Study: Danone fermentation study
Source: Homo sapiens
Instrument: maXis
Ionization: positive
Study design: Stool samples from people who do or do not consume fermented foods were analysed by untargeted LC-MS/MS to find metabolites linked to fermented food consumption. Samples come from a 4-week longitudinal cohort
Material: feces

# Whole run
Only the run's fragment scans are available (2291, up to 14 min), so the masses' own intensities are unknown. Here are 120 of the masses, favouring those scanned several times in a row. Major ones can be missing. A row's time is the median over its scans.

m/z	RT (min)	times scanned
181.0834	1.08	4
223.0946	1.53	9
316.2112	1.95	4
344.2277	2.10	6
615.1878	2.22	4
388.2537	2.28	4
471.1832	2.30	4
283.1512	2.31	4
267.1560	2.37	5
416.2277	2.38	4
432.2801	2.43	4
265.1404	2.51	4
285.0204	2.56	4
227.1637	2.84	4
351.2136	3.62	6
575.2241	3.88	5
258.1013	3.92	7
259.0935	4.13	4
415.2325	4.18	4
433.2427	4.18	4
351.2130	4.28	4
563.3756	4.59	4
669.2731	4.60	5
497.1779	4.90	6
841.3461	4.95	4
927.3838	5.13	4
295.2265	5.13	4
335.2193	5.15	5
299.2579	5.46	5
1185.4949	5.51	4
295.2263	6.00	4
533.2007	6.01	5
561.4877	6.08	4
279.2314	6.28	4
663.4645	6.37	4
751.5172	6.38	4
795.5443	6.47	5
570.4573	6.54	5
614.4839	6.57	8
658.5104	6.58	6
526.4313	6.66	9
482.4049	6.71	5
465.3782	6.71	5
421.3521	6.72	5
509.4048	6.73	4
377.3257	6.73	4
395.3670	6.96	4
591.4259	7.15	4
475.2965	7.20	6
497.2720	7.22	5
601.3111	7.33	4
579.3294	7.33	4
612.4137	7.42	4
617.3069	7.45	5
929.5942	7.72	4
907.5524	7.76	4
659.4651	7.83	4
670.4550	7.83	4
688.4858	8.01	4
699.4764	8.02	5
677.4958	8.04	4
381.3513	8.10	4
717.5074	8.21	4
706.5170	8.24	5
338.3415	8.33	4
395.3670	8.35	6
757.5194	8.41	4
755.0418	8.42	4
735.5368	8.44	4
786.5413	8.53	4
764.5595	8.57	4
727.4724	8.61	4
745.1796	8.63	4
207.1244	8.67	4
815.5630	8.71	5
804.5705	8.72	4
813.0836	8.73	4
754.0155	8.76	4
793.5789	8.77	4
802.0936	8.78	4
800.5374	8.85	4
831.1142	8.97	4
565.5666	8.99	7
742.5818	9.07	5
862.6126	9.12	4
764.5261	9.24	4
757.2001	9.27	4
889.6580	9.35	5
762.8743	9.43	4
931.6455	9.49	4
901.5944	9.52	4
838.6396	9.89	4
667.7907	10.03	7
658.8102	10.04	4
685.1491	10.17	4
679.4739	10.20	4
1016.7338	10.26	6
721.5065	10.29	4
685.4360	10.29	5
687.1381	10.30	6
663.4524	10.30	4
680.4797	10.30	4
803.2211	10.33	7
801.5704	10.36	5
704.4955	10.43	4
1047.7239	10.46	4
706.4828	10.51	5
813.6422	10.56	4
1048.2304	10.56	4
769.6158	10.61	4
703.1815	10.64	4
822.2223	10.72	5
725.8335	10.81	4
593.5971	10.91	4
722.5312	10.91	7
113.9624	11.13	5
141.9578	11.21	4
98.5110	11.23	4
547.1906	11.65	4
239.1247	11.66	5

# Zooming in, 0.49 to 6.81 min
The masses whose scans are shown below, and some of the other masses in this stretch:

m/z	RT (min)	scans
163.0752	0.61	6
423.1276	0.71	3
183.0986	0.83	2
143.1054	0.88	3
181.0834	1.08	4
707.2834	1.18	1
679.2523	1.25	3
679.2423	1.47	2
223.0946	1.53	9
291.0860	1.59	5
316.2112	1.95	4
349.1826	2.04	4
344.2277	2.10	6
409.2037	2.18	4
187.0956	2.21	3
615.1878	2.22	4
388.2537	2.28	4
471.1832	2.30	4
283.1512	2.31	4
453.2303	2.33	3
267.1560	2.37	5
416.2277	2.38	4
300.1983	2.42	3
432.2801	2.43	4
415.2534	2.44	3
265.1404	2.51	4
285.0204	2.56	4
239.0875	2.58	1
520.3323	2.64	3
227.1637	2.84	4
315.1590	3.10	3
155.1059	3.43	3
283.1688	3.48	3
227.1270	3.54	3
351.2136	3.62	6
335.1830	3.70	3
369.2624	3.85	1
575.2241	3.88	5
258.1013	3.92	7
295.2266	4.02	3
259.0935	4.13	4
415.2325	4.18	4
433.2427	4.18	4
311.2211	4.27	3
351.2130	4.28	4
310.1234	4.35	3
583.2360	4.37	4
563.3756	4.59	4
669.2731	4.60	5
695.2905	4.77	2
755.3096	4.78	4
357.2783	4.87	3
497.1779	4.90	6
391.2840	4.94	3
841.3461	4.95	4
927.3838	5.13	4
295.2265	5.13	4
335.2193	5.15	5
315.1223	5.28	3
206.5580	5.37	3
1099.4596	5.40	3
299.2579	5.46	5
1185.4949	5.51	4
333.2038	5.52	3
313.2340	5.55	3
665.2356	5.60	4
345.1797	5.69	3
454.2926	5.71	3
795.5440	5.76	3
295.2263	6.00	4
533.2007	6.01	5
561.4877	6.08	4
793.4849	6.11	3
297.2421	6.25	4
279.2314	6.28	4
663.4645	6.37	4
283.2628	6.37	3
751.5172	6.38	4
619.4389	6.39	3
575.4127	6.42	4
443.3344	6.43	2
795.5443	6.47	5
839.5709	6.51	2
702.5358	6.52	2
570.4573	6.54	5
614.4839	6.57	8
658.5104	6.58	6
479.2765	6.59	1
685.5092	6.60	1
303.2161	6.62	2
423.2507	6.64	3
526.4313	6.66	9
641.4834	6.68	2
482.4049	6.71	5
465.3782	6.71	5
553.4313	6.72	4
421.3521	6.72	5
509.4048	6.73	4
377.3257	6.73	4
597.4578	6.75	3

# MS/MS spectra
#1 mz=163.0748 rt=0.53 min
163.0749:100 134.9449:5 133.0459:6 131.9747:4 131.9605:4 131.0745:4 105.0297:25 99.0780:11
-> Ion formula C10H11O2+; adduct and structure open. This scan alone may not settle the call.

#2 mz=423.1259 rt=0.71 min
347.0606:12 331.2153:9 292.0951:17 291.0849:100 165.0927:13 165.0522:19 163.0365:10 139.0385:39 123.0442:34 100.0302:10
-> Tentatively Oc1ccc(C2Oc3cc(OC4OCC(O)C(O)C4O)cc(O)c3CC2O)cc1O or a related isomer (C20H22O10, [M+H]+). This scan alone may not settle the call.
Possible structures for C20H22O10 [M+H]+ (probability): Oc1ccc(C2Oc3cc(OC4OCC(O)C(O)C4O)cc(O)c3CC2O)cc1O 0.29; OCC1OC(Oc2cc(O)c3c(c2)OC(c2ccc(O)c(O)c2)C(O)C3)C(O)C1O 0.12; OCC1OC(OC2Cc3c(O)cc(O)cc3OC2c2ccc(O)c(O)c2)C(O)C1O 0.05; Oc1cc(O)c2c(c1)OC(c1ccc(O)c(O)c1)C(OC1OCC(O)C(O)C1O)C2 0.04; not listed 0.50
Peak formulas, by exact mass: m/z 139.0385 C7H7O3+; m/z 163.0365 C9H7O3+; m/z 165.0522 C9H9O3+; m/z 291.0849 C15H15O6+ (C5H8O4 lost)

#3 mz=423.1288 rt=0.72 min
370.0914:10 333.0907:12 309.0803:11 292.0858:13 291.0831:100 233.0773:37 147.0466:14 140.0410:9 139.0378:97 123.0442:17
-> Likely Oc1ccc(C2Oc3cc(OC4OCC(O)C(O)C4O)cc(O)c3CC2O)cc1O or a close isomer (C20H22O10, [M+H]+). Likely class: Flavonoids.
Possible structures for C20H22O10 [M+H]+ (probability): Oc1ccc(C2Oc3cc(OC4OCC(O)C(O)C4O)cc(O)c3CC2O)cc1O 0.32; OCC1OC(Oc2cc(O)c3c(c2)OC(c2ccc(O)c(O)c2)C(O)C3)C(O)C1O 0.14; OCC1OC(OC2Cc3c(O)cc(O)cc3OC2c2ccc(O)c(O)c2)C(O)C1O 0.06; Oc1cc(O)c2c(c1)OC(c1ccc(O)c(O)c1)C(OC1OCC(O)C(O)C1O)C2 0.04; not listed 0.44
Peak formulas, by exact mass: m/z 139.0378 C7H7O3+; m/z 233.0773 C13H13O4+ (C7H10O6 lost); m/z 291.0831 C15H15O6+ (C5H8O4 lost); m/z 309.0803 C11H17O10+ (C9H6 lost)

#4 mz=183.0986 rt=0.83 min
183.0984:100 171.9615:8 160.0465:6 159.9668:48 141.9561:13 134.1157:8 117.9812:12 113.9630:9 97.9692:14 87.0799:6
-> Reads as inorganic or metal-containing ion. This scan alone may not settle the call.

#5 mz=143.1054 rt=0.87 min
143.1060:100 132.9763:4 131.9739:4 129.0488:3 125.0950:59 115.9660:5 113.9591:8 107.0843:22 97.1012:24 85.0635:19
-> Losses from the precursor: 2 H2O to 107.0843. Small ions: 125.0950 C8H13O+.

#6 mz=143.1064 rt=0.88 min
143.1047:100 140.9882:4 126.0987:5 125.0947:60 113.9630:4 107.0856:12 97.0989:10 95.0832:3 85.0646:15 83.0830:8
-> C8H15O2+; most likely C8H14O2 as [M+H]+. No structure assigned. This scan alone may not settle the call.
Peak formulas, by exact mass: m/z 85.0646 C5H9O+ (C3H6O lost); m/z 125.0947 C8H13O+ (H2O lost); m/z 143.1047 C8H15O2+ precursor

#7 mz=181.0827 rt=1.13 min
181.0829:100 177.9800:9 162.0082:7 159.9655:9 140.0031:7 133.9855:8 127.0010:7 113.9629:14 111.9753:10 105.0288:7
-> Reads as inorganic or metal-containing ion. This scan alone may not settle the call.

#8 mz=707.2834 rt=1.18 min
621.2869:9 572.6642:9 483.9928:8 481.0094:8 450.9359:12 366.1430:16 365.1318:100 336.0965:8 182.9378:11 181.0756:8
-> Tentatively Di(propylene glycol) dibenzoate, CC(COCC(C)OC(=O)c1ccccc1)OC(=O)c1ccccc1 or a related isomer (C20H22O5, [2M+Na]+). This ion alone may not settle the call.
Peak formulas, by exact mass: m/z 365.1318 C20H22NaO5+; m/z 366.1430 C22H22O5+•

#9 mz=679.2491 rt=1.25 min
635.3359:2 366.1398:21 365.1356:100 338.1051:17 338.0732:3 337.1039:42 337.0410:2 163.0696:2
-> Formula candidates: C35H39N2O12+ 0.08.

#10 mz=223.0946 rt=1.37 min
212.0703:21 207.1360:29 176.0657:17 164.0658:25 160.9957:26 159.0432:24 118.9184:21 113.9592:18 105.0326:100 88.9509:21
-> Tentative composition C10H16NaO4+. This scan alone may not settle the call.

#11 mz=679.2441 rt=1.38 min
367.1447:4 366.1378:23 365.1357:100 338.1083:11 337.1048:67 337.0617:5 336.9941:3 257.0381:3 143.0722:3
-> C35H35N8O5S+; most likely C35H34N8O5S as [M+H]+. No structure assigned. This scan alone may not settle the call.
Possible structures for C35H34N8O5S [M+H]+ (probability): [C-]#[N+]C(=Cc1cc2c(s1)-c1ccc(N(C)CCOC(=O)NCc3ccc(COc4nc(N)nc5nc[nH]c45)cc3)cc1C2(C)C)C(=O)OC 0.22; COC(=O)C(C#N)=Cc1cc2c(s1)-c1ccc(N(C)CCOC(=O)NCc3ccc(COc4nc(N)nc5nc[nH]c45)cc3)cc1C2(C)C 0.08; not listed 0.70

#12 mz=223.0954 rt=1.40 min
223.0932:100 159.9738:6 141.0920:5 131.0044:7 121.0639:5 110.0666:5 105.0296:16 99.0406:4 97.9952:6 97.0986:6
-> Tentative composition C10H16NaO4+. This scan alone may not settle the call.

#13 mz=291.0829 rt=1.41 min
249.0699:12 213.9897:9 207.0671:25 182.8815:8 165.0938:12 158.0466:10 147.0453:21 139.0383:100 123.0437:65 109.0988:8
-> Losses from the precursor: C2H2O to 249.0699. Small ions: 139.0383 C7H7O3+, 123.0437 C7H7O2+.

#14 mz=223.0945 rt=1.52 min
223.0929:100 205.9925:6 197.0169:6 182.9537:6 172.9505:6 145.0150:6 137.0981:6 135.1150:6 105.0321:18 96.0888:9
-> Tentative composition C10H16NaO4+. This scan alone may not settle the call.

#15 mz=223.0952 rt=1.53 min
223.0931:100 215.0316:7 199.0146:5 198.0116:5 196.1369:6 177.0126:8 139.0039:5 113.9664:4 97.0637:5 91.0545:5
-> Tentative composition C10H16NaO4+. This scan alone may not settle the call.

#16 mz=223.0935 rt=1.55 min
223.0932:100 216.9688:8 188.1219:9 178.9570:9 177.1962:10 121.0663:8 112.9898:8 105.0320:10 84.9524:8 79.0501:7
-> Tentative composition C10H16NaO4+. This scan alone may not settle the call.

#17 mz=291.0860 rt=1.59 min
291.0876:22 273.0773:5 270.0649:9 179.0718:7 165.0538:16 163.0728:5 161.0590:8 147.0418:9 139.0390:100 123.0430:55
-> Ion formula C15H15O6+; adduct and structure open. This scan alone may not settle the call.

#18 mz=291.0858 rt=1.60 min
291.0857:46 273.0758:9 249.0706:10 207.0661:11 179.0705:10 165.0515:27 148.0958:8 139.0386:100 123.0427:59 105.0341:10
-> Ion formula C15H15O6+; adduct and structure open. This scan alone may not settle the call.

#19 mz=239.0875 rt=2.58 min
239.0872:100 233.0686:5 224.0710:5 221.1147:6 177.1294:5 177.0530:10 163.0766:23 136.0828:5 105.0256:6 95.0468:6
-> Tentative composition C10H16NaO5+. This ion alone may not settle the call.

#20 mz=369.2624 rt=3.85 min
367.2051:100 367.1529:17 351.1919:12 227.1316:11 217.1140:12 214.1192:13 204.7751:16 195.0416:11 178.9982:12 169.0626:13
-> Ion formula C21H37O5+; adduct and structure open. This scan alone may not settle the call. Some main peaks are unassigned, so the spectrum may be mixed.

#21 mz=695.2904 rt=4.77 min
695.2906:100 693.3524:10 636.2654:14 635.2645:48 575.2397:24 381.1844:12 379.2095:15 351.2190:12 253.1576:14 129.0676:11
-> Losses from the precursor: C2H4O2 to 635.2645.

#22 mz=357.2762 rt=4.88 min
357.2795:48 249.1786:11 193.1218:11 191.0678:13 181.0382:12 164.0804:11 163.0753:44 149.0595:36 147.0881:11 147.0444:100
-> Ion formula C24H37O2+; adduct and structure open. This scan alone may not settle the call.

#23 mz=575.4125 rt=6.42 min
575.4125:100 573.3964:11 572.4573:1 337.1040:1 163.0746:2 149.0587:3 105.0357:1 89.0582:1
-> Formula candidates: C31H59O9+ 0.17. Small ions: 89.0582 C4H9O2+.

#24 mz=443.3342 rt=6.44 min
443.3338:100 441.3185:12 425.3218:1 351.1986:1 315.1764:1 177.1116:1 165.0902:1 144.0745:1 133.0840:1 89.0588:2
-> Formula candidates: C25H47O6+ 0.72. The first would be C25H46O6 as [M+H]+. Under C25H47O6+: assigned product ions: 425.3218 C25H45O5+, 315.1764 C16H27O6+, 165.0902 C10H13O2+.

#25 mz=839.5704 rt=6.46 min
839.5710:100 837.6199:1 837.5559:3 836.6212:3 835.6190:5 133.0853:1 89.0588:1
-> Small ions: 133.0853 C6H13O3+, 89.0588 C4H9O2+. Commonly read as 133.0853 (polyethylene glycol unit), 89.0588 (polyethylene glycol unit), though other structures fit.

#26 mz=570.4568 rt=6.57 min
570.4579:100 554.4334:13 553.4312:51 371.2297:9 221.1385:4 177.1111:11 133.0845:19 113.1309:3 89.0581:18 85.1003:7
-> Small ions: 113.1309 C8H17+, 89.0581 C4H9O2+, 85.1003 C6H13+. Commonly read as 89.0581 (polyethylene glycol unit), though other structures fit.

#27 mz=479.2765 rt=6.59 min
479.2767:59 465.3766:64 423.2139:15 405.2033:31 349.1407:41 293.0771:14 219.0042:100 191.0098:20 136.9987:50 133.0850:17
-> Small ions: 133.0850 C6H13O3+. Commonly read as 133.0850 (polyethylene glycol unit), though other structures fit.

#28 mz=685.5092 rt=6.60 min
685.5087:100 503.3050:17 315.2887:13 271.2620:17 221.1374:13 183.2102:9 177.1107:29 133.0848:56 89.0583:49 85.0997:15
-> Small ions: 133.0848 C6H13O3+, 89.0583 C4H9O2+, 85.0997 C6H13+. Commonly read as 133.0848 (polyethylene glycol unit), 89.0583 (polyethylene glycol unit), though other structures fit.

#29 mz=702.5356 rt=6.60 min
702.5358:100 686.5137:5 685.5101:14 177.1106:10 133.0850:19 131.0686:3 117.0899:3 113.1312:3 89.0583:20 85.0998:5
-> Small ions: 133.0850 C6H13O3+, 113.1312 C8H17+, 89.0583 C4H9O2+, 85.0998 C6H13+. Commonly read as 133.0850 (polyethylene glycol unit), 89.0583 (polyethylene glycol unit), though other structures fit.

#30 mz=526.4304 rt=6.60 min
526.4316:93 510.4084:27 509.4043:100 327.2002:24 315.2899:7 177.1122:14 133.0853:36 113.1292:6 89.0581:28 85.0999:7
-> Small ions: 133.0853 C6H13O3+, 89.0581 C4H9O2+, 85.0999 C6H13+. Commonly read as 133.0853 (polyethylene glycol unit), 89.0581 (polyethylene glycol unit), though other structures fit.

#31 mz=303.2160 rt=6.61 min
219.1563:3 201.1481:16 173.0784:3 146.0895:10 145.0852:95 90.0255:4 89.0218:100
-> Likely dibutyl 2-butoxybutanedioate, CCCCOC(=O)CC(OCCCC)C(=O)OCCCC (C16H30O5, [M+H]+).
Possible structures for C16H30O5 [M+H]+ (probability): dibutyl 2-butoxybutanedioate, CCCCOC(=O)CC(OCCCC)C(=O)OCCCC 0.72; bis(2-methylpropyl) 2-(2-methylpropoxy)butanedioate, CC(C)COC(=O)CC(OCC(C)C)C(=O)OCC(C)C 0.03; not listed 0.25
Peak formulas, by exact mass: m/z 89.0218 C3H5O3+; m/z 145.0852 C7H13O3+ (C9H18O2 lost)

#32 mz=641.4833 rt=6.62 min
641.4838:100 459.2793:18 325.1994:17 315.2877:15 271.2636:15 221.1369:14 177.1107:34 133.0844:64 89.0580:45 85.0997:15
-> Small ions: 89.0580 C4H9O2+, 85.0997 C6H13+. Commonly read as 89.0580 (polyethylene glycol unit), though other structures fit.

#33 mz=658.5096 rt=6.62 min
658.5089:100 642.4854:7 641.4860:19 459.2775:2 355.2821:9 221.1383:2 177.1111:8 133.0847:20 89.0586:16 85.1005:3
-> Small ions: 133.0847 C6H13O3+, 89.0586 C4H9O2+, 85.1005 C6H13+. Commonly read as 133.0847 (polyethylene glycol unit), 89.0586 (polyethylene glycol unit), though other structures fit.

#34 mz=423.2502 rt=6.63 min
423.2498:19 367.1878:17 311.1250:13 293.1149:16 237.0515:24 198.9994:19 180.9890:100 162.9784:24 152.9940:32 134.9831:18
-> Ion formula C20H40O7P+; adduct and structure open. This scan alone may not settle the call.

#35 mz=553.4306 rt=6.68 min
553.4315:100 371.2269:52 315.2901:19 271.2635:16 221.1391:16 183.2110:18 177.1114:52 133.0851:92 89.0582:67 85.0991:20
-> Small ions: 133.0851 C6H13O3+, 89.0582 C4H9O2+. Commonly read as 133.0851 (polyethylene glycol unit), 89.0582 (polyethylene glycol unit), though other structures fit.

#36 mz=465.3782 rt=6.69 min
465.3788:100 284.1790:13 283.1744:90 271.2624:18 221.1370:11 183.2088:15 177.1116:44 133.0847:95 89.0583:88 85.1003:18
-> Small ions: 133.0847 C6H13O3+, 89.0583 C4H9O2+, 85.1003 C6H13+. Commonly read as 133.0847 (polyethylene glycol unit), 89.0583 (polyethylene glycol unit), though other structures fit.

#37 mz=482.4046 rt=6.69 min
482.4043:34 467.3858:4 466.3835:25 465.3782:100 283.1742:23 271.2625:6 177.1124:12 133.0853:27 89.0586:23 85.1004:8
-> Ion formula C25H56NO7+; adduct and structure open. This ion alone may not settle the call.

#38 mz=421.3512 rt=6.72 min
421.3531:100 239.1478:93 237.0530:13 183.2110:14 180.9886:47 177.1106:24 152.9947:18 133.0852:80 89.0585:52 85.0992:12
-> Formula candidates: C23H49O6+ 0.48. Small ions: 133.0852 C6H13O3+, 89.0585 C4H9O2+. Commonly read as 133.0852 (polyethylene glycol unit), 89.0585 (polyethylene glycol unit), though other structures fit.

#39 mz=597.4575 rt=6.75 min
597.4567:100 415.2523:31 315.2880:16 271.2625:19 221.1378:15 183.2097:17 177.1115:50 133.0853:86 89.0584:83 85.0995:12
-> Small ions: 133.0853 C6H13O3+, 89.0584 C4H9O2+, 85.0995 C6H13+. Commonly read as 133.0853 (polyethylene glycol unit), 89.0584 (polyethylene glycol unit), though other structures fit.

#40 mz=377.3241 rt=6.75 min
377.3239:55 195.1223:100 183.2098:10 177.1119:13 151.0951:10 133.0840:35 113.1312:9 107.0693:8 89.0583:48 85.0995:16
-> Small ions: 113.1312 C8H17+, 107.0693 C4H11O3+, 89.0583 C4H9O2+, 85.0995 C6H13+. Commonly read as 89.0583 (polyethylene glycol unit), though other structures fit.

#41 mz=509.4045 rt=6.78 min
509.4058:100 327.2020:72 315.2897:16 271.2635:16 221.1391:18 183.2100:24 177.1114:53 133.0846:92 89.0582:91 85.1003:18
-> Small ions: 89.0582 C4H9O2+, 85.1003 C6H13+. Commonly read as 89.0582 (polyethylene glycol unit), though other structures fit.

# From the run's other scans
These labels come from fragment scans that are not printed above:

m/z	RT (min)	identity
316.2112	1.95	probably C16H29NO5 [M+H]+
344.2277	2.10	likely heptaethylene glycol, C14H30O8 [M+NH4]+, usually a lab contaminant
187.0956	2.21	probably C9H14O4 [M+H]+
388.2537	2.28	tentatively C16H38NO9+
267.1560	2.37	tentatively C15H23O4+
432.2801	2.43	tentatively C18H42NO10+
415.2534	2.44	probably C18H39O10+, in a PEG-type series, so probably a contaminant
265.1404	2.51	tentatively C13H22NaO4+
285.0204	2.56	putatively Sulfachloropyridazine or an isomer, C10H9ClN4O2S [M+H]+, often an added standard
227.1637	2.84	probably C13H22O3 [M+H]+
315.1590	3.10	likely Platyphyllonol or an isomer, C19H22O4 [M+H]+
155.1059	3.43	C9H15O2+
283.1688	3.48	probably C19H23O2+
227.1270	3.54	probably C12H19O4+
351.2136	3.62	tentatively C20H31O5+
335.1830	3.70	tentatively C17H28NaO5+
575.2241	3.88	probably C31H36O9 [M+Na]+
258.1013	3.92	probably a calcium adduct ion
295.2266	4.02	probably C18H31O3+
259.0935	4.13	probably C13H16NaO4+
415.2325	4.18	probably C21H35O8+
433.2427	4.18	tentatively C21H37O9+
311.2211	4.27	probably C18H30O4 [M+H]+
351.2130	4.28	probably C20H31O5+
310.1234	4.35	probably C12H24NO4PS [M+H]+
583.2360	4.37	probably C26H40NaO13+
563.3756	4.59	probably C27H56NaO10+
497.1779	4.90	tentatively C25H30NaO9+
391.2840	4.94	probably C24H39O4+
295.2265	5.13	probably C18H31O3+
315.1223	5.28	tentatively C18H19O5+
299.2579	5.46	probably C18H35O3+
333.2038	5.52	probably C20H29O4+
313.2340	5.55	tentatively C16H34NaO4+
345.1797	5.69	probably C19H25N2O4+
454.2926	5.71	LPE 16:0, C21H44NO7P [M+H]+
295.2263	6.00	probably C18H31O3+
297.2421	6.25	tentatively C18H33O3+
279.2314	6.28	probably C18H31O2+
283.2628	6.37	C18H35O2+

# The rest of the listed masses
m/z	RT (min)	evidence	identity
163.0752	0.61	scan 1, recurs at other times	probably C10H11O2+ (perhaps background, or a peak's tail)
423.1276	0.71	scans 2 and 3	likely Oc1ccc(C2Oc3cc(OC4OCC(O)C(O)C4O)cc(O)c3CC2O)cc1O or an isomer, C20H22O10 [M+H]+
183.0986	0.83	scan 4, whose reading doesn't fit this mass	unlabelled
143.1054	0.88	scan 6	probably C8H14O2 [M+H]+
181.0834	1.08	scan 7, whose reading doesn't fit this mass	unlabelled
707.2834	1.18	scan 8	tentatively Di(propylene glycol) dibenzoate or an isomer, C20H22O5 [2M+Na]+, usually a lab contaminant
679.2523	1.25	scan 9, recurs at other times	unlabelled (perhaps background, or a peak's tail)
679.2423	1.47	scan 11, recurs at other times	probably C35H34N8O5S [M+H]+ (perhaps background, or a peak's tail)
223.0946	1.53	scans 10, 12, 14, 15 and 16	tentatively C10H16NaO4+
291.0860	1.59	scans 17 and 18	probably C15H15O6+
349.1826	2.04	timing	probably [M+Na]+ of the molecule that gives 344.2277 (likely heptaethylene glycol), usually a lab contaminant
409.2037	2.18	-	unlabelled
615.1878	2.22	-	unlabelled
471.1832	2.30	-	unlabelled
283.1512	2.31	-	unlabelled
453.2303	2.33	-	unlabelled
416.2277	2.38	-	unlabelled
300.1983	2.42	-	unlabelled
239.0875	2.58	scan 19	tentatively C10H16NaO5+
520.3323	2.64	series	probably a PEG-type polymer or detergent, one of a series 44.026 Da apart in neutral mass
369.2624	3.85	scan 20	probably C21H37O5+ (the spectrum may be mixed)
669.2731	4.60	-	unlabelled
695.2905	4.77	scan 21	unlabelled
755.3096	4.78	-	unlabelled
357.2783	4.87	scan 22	probably C24H37O2+
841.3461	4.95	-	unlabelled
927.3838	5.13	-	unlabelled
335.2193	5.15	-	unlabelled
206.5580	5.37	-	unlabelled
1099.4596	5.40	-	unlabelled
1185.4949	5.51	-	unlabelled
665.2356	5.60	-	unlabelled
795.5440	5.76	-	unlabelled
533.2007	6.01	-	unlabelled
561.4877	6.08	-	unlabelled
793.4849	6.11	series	probably a PEG-type polymer or detergent, one of a series 44.026 Da apart in neutral mass
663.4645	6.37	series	probably a PEG-type polymer or detergent, one of a series 44.026 Da apart in neutral mass
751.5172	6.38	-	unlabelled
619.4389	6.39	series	probably a PEG-type polymer or detergent, one of a series 44.026 Da apart in neutral mass
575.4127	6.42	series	probably a PEG-type polymer or detergent, one of a series 44.026 Da apart in neutral mass
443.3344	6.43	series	probably a PEG-type polymer or detergent, one of a series 44.026 Da apart in neutral mass
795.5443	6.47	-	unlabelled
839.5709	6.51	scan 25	unlabelled
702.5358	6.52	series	probably a PEG-type polymer or detergent, one of a series 44.026 Da apart in neutral mass
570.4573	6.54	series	probably a PEG-type polymer or detergent, one of a series 44.026 Da apart in neutral mass
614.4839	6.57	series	probably a PEG-type polymer or detergent, one of a series 44.026 Da apart in neutral mass
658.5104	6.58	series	probably a PEG-type polymer or detergent, one of a series 44.026 Da apart in neutral mass
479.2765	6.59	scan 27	unlabelled
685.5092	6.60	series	probably a PEG-type polymer or detergent, one of a series 44.026 Da apart in neutral mass
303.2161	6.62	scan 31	likely dibutyl 2-butoxybutanedioate, C16H30O5 [M+H]+, usually a lab contaminant
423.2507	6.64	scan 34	probably C20H40O7P+
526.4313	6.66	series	probably a PEG-type polymer or detergent, one of a series 44.026 Da apart in neutral mass
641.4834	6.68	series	probably a PEG-type polymer or detergent, one of a series 44.026 Da apart in neutral mass
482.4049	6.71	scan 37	probably C25H56NO7+, in a PEG-type series, so probably a contaminant
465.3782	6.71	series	probably a PEG-type polymer or detergent, one of a series 44.026 Da apart in neutral mass
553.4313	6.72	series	probably a PEG-type polymer or detergent, one of a series 44.026 Da apart in neutral mass
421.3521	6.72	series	probably a PEG-type polymer or detergent, one of a series 44.026 Da apart in neutral mass
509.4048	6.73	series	probably a PEG-type polymer or detergent, one of a series 44.026 Da apart in neutral mass
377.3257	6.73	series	probably a PEG-type polymer or detergent, one of a series 44.026 Da apart in neutral mass
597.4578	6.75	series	probably a PEG-type polymer or detergent, one of a series 44.026 Da apart in neutral mass

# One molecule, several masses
- At 2.10 min, 2 masses probably come from one molecule, likely heptaethylene glycol (C14H30O8), usually a lab contaminant: 344.2277 [M+NH4]+ and 349.1826 [M+Na]+.